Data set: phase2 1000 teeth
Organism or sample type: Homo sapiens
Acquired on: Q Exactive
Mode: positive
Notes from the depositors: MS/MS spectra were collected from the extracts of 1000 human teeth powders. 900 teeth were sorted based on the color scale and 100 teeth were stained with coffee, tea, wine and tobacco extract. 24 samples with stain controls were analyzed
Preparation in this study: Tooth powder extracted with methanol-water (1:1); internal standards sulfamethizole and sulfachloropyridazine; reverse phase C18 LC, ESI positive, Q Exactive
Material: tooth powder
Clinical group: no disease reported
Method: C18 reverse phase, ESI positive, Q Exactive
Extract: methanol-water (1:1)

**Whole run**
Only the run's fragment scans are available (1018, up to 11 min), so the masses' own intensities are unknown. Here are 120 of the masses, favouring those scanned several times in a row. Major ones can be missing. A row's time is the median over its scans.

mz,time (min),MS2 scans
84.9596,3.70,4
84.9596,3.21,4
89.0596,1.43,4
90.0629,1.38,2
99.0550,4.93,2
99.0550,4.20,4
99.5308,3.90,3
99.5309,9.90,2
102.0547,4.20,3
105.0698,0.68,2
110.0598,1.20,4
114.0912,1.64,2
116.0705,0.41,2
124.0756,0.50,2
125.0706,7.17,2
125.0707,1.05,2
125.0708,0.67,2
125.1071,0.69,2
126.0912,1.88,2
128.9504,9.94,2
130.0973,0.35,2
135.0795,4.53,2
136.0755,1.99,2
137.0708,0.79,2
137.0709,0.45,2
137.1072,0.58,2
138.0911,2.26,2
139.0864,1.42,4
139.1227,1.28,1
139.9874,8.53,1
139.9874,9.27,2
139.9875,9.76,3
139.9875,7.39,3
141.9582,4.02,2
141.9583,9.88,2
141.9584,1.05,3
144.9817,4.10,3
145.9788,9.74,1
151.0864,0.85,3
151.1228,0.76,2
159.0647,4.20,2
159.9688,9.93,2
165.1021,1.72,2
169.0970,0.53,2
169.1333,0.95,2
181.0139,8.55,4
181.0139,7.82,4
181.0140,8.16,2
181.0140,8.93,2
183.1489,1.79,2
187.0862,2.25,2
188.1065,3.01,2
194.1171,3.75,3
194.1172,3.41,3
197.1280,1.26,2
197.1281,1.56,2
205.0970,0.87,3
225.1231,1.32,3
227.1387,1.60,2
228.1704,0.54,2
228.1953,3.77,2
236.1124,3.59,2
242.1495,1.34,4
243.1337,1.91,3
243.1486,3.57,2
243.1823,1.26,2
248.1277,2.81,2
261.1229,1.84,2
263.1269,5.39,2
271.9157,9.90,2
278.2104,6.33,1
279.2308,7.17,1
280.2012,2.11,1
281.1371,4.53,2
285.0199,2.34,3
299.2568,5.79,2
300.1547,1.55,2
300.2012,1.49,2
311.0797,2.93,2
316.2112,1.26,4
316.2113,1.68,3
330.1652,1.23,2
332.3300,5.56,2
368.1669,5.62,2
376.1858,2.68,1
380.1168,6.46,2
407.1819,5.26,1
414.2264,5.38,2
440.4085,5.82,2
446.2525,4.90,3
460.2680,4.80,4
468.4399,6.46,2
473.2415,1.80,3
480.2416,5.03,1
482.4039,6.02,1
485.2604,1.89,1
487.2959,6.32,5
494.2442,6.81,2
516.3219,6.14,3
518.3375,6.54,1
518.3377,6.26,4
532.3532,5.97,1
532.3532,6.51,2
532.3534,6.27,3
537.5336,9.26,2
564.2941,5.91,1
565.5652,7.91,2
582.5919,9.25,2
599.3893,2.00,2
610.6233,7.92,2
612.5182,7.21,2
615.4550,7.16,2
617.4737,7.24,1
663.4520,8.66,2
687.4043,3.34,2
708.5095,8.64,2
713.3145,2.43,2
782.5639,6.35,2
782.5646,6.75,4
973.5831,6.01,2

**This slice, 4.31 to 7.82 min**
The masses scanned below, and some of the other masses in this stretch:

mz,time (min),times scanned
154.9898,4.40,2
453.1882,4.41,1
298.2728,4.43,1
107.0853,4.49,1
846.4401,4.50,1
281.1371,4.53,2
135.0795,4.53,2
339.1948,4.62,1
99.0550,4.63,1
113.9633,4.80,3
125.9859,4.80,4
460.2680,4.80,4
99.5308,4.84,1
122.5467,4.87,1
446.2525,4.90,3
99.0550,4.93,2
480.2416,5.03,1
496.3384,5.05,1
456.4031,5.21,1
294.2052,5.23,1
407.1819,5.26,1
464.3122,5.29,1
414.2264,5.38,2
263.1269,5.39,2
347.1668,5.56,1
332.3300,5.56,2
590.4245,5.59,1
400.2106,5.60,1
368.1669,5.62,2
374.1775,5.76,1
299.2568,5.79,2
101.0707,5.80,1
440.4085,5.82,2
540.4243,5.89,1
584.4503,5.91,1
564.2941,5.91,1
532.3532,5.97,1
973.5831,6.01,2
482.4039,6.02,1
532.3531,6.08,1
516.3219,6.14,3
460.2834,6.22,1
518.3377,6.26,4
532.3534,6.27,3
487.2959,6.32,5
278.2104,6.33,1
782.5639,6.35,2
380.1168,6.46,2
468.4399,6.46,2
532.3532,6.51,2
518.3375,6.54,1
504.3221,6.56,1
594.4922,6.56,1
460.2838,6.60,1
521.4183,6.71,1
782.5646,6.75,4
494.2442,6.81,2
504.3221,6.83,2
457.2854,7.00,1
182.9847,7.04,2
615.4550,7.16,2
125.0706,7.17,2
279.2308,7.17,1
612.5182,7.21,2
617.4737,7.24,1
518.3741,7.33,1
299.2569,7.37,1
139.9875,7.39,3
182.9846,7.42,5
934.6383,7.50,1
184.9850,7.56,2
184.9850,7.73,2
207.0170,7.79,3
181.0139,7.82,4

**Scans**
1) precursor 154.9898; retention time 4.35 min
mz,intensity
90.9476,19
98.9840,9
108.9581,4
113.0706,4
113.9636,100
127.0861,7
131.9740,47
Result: Likely inorganic or metal-containing ion.

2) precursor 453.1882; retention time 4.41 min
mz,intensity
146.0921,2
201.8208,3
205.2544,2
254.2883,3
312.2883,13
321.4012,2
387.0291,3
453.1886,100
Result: Best ion formula, uncertain: C24H30NaO7+. Another ion of the same compound would help confirm this.

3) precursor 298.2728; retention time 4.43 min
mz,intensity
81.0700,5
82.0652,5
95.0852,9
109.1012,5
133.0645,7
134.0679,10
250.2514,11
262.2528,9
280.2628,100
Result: A weak lead: SPB 18:2;O2, C18H35NO2, [M+H]+.
Peak assignments:
- 280.2628 = C18H34NO+ (H2O lost)
- 262.2528 = C18H32N+ (2 H2O lost)
- 250.2514 = C17H32N+ (CH4O2 lost)
- 109.1012 = C8H13+
- 95.0852 = C7H11+
- 82.0652 = C5H8N+
- 81.0700 = C6H9+

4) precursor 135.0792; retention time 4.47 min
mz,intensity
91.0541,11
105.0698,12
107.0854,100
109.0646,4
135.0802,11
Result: Likely formula C9H10O ([M+H]+, ion C9H11O+).
Peak assignments:
- 135.0802 = C9H11O+ (precursor)
- 109.0646 = C7H9O+ (C2H2 lost)
- 107.0854 = C8H11+ (CO lost)
- 105.0698 = C8H9+ (CH2O lost)
- 91.0541 = C7H7+ (C2H4O lost)
Candidates for C9H10O [M+H]+, with the chance of each:
- 27% Cinnamic alcohol, OCC=Cc1ccccc1
- 11% 2,4-Dimethylbenzaldehyde, Cc1ccc(C=O)c(C)c1
- 3% 2-but-1-en-3-yn-2-ylpent-2-enal, C#CC(=C)C(C=O)=CCC
- 59% something else

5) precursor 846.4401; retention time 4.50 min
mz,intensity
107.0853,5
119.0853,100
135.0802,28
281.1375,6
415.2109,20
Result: Tentatively Dimethyldibenzylidene sorbitol, Cc1ccc(C2OC3COC(c4ccc(C)c(C)c4)OC3C(C(O)CO)O2)cc1C or a related isomer (C24H30O6, [2M+NH4]+). Another ion of the same compound would help confirm this.
Peak assignments:
- 415.2109 = C24H31O6+
- 281.1375 = C15H21O5+
- 135.0802 = C9H11O+
- 119.0853 = C9H11+
- 107.0853 = C8H11+

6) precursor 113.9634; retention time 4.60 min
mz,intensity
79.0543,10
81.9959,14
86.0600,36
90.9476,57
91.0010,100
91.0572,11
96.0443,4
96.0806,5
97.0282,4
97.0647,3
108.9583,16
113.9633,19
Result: Unknown.

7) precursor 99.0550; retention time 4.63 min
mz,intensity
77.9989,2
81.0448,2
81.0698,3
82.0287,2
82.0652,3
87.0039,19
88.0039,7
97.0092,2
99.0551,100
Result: Likely formula C4H6N2O ([M+H]+, ion C4H7N2O+).

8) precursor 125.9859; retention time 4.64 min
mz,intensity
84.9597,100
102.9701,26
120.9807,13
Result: Likely calcium adduct ion: CaC3H4NO2+.

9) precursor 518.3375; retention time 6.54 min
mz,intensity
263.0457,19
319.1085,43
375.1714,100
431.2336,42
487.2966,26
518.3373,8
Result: Candidate ion formulas, none certain: C30H49NO4P+, score 0.71. Top candidate: [M+H]+ of C30H48NO4P. Under C30H49NO4P+: assigned product ions: 487.2966 C29H44O4P+, 431.2336 C25H36O4P+, 375.1714 C21H28O4P+, 319.1085 C17H20O4P+, 263.0457 C13H12O4P+. Losses from the precursor: CH5N to 487.2966.

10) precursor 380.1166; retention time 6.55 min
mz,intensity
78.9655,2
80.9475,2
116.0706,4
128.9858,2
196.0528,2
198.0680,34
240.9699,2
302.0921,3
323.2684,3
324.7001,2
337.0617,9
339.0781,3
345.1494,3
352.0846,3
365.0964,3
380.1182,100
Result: Candidate ion formulas, none certain: C20H24Cl2NO2+, score 0.38. Low-mass fragments fit 116.0706 C5H10NO2+.

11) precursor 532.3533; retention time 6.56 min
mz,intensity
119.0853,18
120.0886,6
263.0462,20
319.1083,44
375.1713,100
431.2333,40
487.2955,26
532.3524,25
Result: Best ion formula, uncertain: C31H48NO6+. What was isolated is the M+2 isotope of that ion.

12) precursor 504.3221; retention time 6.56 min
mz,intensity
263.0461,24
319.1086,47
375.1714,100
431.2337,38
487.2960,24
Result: [M+NH4]+ of C29H43O4P; best candidate, uncertain: CC(C)(C)c1cc2c(c(C(C)(C)C)c1)OP(=O)(O)Oc1c(cc(C(C)(C)C)cc1C(C)(C)C)C2.
Peak assignments:
- 487.2960 = C29H44O4P+ (NH3 lost)
- 431.2337 = C25H36O4P+ (C4H11N lost)
- 375.1714 = C21H28O4P+
- 319.1086 = C17H20O4P+
- 263.0461 = C13H12O4P+
Candidates for C29H43O4P [M+NH4]+, with the chance of each:
- 63% CC(C)(C)c1cc2c(c(C(C)(C)C)c1)OP(=O)(O)Oc1c(cc(C(C)(C)C)cc1C(C)(C)C)C2
- 37% something else

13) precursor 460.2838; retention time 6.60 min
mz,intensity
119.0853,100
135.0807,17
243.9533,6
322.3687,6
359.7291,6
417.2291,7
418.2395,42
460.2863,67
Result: Best ion formula, uncertain: C30H38NO3+. Another ion of the same compound would help confirm this.
Peak assignments:
- 460.2863 = C30H38NO3+ (precursor)
- 135.0807 = C9H11O+
- 119.0853 = C9H11+

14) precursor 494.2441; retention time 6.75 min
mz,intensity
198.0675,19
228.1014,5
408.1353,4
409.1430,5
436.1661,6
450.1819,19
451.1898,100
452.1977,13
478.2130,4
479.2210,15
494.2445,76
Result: Candidate ion formulas, none certain: C30H37ClNO3+, score 0.09. Losses from the precursor: C3H6 to 452.1977.

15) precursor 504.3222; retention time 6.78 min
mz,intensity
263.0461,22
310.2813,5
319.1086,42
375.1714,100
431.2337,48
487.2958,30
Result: [M+NH4]+ of C29H43O4P; best candidate, uncertain: CC(C)(C)c1cc2c(c(C(C)(C)C)c1)OP(=O)(O)Oc1c(cc(C(C)(C)C)cc1C(C)(C)C)C2.
Peak assignments:
- 487.2958 = C29H44O4P+ (NH3 lost)
- 431.2337 = C25H36O4P+ (C4H11N lost)
- 375.1714 = C21H28O4P+
- 319.1086 = C17H20O4P+
- 263.0461 = C13H12O4P+
Candidates for C29H43O4P [M+NH4]+, with the chance of each:
- 63% CC(C)(C)c1cc2c(c(C(C)(C)C)c1)OP(=O)(O)Oc1c(cc(C(C)(C)C)cc1C(C)(C)C)C2
- 37% something else

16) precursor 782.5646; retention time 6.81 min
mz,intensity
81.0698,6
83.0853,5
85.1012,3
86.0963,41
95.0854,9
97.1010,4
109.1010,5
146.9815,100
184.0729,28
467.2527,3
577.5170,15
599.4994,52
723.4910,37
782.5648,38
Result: Likely the lipid PC 34:1 (C42H82NO8P, [M+Na]+).
Peak assignments:
- 782.5648 = C42H82NNaO8P+ (precursor)
- 723.4910 = C39H73NaO8P+ (C3H9N lost)
- 599.4994 = C37H68NaO4+
- 146.9815 = C2H5NaO4P+
- 109.1010 = C8H13+
- 97.1010 = C7H13+
- 95.0854 = C7H11+
- 86.0963 = C5H12N+
- 83.0853 = C6H11+
- 81.0698 = C6H9+

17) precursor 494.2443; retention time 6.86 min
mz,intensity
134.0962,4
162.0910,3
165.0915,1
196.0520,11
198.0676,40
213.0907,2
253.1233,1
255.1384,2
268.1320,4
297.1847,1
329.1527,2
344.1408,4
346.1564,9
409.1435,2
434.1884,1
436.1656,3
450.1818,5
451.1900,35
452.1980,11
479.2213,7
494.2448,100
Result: Candidate ion formulas, none certain: C29H37NO4P+, score 0.12. Losses from the precursor: C3H6 to 452.1980. Low-mass fragments fit 134.0962 C9H12N+.

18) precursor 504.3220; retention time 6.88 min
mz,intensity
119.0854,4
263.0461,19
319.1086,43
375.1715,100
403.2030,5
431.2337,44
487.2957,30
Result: [M+NH4]+ of C29H43O4P; best candidate, uncertain: CC(C)(C)c1cc2c(c(C(C)(C)C)c1)OP(=O)(O)Oc1c(cc(C(C)(C)C)cc1C(C)(C)C)C2.
Peak assignments:
- 487.2957 = C29H44O4P+ (NH3 lost)
- 431.2337 = C25H36O4P+ (C4H11N lost)
- 403.2030 = C23H32O4P+
- 375.1715 = C21H28O4P+
- 319.1086 = C17H20O4P+
- 263.0461 = C13H12O4P+
Candidates for C29H43O4P [M+NH4]+, with the chance of each:
- 63% CC(C)(C)c1cc2c(c(C(C)(C)C)c1)OP(=O)(O)Oc1c(cc(C(C)(C)C)cc1C(C)(C)C)C2
- 37% something else

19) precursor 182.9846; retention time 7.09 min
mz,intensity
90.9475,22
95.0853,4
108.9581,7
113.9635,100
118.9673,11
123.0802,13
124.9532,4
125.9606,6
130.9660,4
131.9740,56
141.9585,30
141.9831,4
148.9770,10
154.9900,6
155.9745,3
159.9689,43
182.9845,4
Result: Likely inorganic or metal-containing ion.

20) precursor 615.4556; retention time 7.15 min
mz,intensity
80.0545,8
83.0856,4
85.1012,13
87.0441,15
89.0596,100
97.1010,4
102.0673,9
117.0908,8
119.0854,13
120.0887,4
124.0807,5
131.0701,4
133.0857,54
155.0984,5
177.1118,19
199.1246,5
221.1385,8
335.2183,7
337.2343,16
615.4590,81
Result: Best ion formula, uncertain: C36H64NaO6+. This scan alone may not settle the call.
Peak assignments:
- 615.4590 = C36H64NaO6+ (precursor)
- 337.2343 = C18H34NaO4+
- 335.2183 = C18H32NaO4+
- 119.0854 = C9H11+
- 117.0908 = C6H13O2+
- 97.1010 = C7H13+
- 87.0441 = C4H7O2+
- 85.1012 = C6H13+
- 83.0856 = C6H11+

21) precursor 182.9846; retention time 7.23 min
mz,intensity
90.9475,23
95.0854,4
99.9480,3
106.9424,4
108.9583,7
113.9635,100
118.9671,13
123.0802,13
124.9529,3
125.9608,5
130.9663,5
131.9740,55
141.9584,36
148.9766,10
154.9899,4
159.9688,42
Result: Likely inorganic or metal-containing ion.

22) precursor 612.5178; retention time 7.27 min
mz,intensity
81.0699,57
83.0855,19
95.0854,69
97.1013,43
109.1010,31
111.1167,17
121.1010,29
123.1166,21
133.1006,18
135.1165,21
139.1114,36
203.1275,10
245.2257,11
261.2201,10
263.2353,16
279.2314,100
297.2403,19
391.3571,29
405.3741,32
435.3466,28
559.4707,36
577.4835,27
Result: Likely formula C36H66O6 ([M+NH4]+, ion C36H70NO6+).
Peak assignments:
- 577.4835 = C36H65O5+ (H2O + NH3 lost)
- 559.4707 = C36H63O4+ (2 H2O + NH3 lost)
- 405.3741 = C27H49O2+
- 391.3571 = C26H47O2+
- 279.2314 = C18H31O2+
- 263.2353 = C18H31O+
- 261.2201 = C18H29O+
- 245.2257 = C18H29+
- 203.1275 = C10H19O4+
- 139.1114 = C9H15O+
- 135.1165 = C10H15+
- 133.1006 = C10H13+
- 123.1166 = C9H15+
- 121.1010 = C9H13+
- 111.1167 = C8H15+
- 109.1010 = C8H13+
- 97.1013 = C7H13+
- 95.0854 = C7H11+
- 83.0855 = C6H11+
- 81.0699 = C6H9+

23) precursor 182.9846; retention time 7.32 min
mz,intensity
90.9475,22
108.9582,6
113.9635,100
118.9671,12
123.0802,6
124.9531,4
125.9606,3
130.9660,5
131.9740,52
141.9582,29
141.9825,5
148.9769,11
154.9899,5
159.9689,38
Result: Likely inorganic or metal-containing ion.

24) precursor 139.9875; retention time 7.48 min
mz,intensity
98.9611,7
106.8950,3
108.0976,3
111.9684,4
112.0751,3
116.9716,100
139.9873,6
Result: Likely inorganic or metal-containing ion. This scan alone may not settle the call.

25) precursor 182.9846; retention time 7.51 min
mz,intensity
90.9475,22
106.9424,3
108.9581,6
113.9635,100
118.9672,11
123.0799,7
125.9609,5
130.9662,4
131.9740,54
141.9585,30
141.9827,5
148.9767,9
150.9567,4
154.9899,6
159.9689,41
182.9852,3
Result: Likely inorganic or metal-containing ion.

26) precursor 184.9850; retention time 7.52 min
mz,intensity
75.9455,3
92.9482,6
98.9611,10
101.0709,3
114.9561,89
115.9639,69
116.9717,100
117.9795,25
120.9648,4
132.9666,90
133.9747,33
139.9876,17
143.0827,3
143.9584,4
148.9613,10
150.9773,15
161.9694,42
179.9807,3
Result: Likely inorganic or metal-containing ion.

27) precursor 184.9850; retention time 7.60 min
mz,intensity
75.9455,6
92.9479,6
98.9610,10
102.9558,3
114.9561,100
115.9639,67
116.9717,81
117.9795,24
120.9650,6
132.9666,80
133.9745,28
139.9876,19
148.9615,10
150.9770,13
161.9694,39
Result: Likely inorganic or metal-containing ion.

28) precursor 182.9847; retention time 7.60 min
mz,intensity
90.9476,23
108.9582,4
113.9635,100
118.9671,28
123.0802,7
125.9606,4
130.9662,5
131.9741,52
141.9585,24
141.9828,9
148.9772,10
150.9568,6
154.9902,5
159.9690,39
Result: Likely iron adduct ion: FeC5H7N2O2+. This scan alone may not settle the call.

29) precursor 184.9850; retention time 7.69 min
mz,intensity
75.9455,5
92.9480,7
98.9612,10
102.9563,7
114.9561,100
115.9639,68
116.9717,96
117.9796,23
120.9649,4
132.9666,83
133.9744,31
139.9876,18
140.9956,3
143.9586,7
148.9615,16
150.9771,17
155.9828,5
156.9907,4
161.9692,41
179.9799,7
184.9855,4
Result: Likely inorganic or metal-containing ion.

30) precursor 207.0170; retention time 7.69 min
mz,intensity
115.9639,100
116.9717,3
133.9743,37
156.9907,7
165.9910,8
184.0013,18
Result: Likely inorganic or metal-containing ion. This scan alone may not settle the call.

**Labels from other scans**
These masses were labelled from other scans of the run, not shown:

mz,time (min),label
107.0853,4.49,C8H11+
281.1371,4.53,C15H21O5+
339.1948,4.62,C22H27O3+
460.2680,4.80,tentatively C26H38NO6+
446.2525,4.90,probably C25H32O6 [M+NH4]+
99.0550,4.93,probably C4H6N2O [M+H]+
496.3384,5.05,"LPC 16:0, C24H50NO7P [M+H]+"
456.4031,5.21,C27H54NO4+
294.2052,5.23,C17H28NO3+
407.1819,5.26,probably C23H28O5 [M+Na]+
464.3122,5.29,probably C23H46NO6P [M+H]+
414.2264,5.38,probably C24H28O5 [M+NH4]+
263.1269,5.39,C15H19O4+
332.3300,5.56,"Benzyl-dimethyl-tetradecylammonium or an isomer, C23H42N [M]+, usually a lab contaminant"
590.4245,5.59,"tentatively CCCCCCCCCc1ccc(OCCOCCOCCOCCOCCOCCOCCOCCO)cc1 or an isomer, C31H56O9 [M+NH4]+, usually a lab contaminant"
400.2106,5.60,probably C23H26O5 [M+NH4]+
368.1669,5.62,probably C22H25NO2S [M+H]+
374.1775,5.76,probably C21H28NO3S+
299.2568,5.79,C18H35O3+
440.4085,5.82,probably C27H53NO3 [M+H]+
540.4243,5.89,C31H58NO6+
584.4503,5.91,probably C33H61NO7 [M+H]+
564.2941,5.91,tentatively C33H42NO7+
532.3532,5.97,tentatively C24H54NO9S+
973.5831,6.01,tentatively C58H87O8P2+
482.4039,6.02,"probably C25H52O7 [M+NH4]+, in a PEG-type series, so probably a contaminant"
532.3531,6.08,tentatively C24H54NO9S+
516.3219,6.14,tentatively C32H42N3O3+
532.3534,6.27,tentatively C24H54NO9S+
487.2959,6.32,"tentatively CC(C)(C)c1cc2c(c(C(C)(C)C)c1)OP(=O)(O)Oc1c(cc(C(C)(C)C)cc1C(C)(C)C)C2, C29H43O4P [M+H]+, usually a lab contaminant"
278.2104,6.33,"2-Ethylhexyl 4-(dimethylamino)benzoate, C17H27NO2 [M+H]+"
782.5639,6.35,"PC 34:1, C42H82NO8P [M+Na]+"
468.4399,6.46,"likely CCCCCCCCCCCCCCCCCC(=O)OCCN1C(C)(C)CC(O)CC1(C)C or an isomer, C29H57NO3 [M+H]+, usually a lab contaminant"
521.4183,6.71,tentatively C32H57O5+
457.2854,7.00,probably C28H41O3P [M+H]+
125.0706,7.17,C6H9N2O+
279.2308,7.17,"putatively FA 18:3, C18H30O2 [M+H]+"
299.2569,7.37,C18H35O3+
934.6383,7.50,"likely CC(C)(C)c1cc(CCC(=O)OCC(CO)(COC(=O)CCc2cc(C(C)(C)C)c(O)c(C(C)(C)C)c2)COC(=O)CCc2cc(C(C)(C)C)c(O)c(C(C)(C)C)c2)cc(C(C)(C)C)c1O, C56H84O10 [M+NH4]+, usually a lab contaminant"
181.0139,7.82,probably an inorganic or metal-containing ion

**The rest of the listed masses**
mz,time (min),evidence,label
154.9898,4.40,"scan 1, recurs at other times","probably an inorganic or metal-containing ion (perhaps background, or a peak's tail)"
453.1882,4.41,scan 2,tentatively C24H30NaO7+
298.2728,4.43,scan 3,"tentatively SPB 18:2;O2, C18H35NO2 [M+H]+"
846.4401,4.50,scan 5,"tentatively Dimethyldibenzylidene sorbitol or an isomer, C24H30O6 [2M+NH4]+"
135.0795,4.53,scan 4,probably C9H10O [M+H]+
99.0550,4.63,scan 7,probably C4H6N2O [M+H]+
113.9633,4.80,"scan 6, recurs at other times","unknown (perhaps background, or a peak's tail)"
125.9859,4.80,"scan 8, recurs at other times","probably a calcium adduct ion (perhaps background, or a peak's tail)"
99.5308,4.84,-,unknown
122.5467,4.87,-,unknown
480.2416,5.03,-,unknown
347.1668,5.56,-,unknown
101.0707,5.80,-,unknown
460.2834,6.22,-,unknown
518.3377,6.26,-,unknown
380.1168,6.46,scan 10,unknown
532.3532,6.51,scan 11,perhaps an isotope peak of C31H48NO6+
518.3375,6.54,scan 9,unknown
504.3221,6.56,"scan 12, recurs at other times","tentatively CC(C)(C)c1cc2c(c(C(C)(C)C)c1)OP(=O)(O)Oc1c(cc(C(C)(C)C)cc1C(C)(C)C)C2, C29H43O4P [M+NH4]+, usually a lab contaminant (perhaps background, or a peak's tail)"
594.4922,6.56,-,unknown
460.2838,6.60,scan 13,tentatively C30H38NO3+
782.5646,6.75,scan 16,"likely PC 34:1, C42H82NO8P [M+Na]+"
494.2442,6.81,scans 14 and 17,unknown
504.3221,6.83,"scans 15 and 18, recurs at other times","tentatively CC(C)(C)c1cc2c(c(C(C)(C)C)c1)OP(=O)(O)Oc1c(cc(C(C)(C)C)cc1C(C)(C)C)C2, C29H43O4P [M+NH4]+, usually a lab contaminant (perhaps background, or a peak's tail)"
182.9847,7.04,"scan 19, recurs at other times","probably an inorganic or metal-containing ion (perhaps background, or a peak's tail)"
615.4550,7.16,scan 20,tentatively C36H64NaO6+
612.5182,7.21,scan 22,probably C36H66O6 [M+NH4]+
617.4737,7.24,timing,probably [M+Na]+ of the molecule that gives 612.5182 (C36H66O6)
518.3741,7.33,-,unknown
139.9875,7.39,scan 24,probably an inorganic or metal-containing ion
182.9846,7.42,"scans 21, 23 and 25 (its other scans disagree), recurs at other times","probably an inorganic or metal-containing ion (perhaps background, or a peak's tail)"
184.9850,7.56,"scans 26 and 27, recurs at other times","probably an inorganic or metal-containing ion (perhaps background, or a peak's tail)"
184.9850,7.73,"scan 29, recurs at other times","probably an inorganic or metal-containing ion (perhaps background, or a peak's tail)"
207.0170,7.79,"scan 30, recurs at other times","probably an inorganic or metal-containing ion (perhaps background, or a peak's tail)"

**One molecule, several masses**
- At 7.21 min, 2 masses probably come from one molecule, C36H66O6: 612.5182 [M+NH4]+ and 617.4737 [M+Na]+.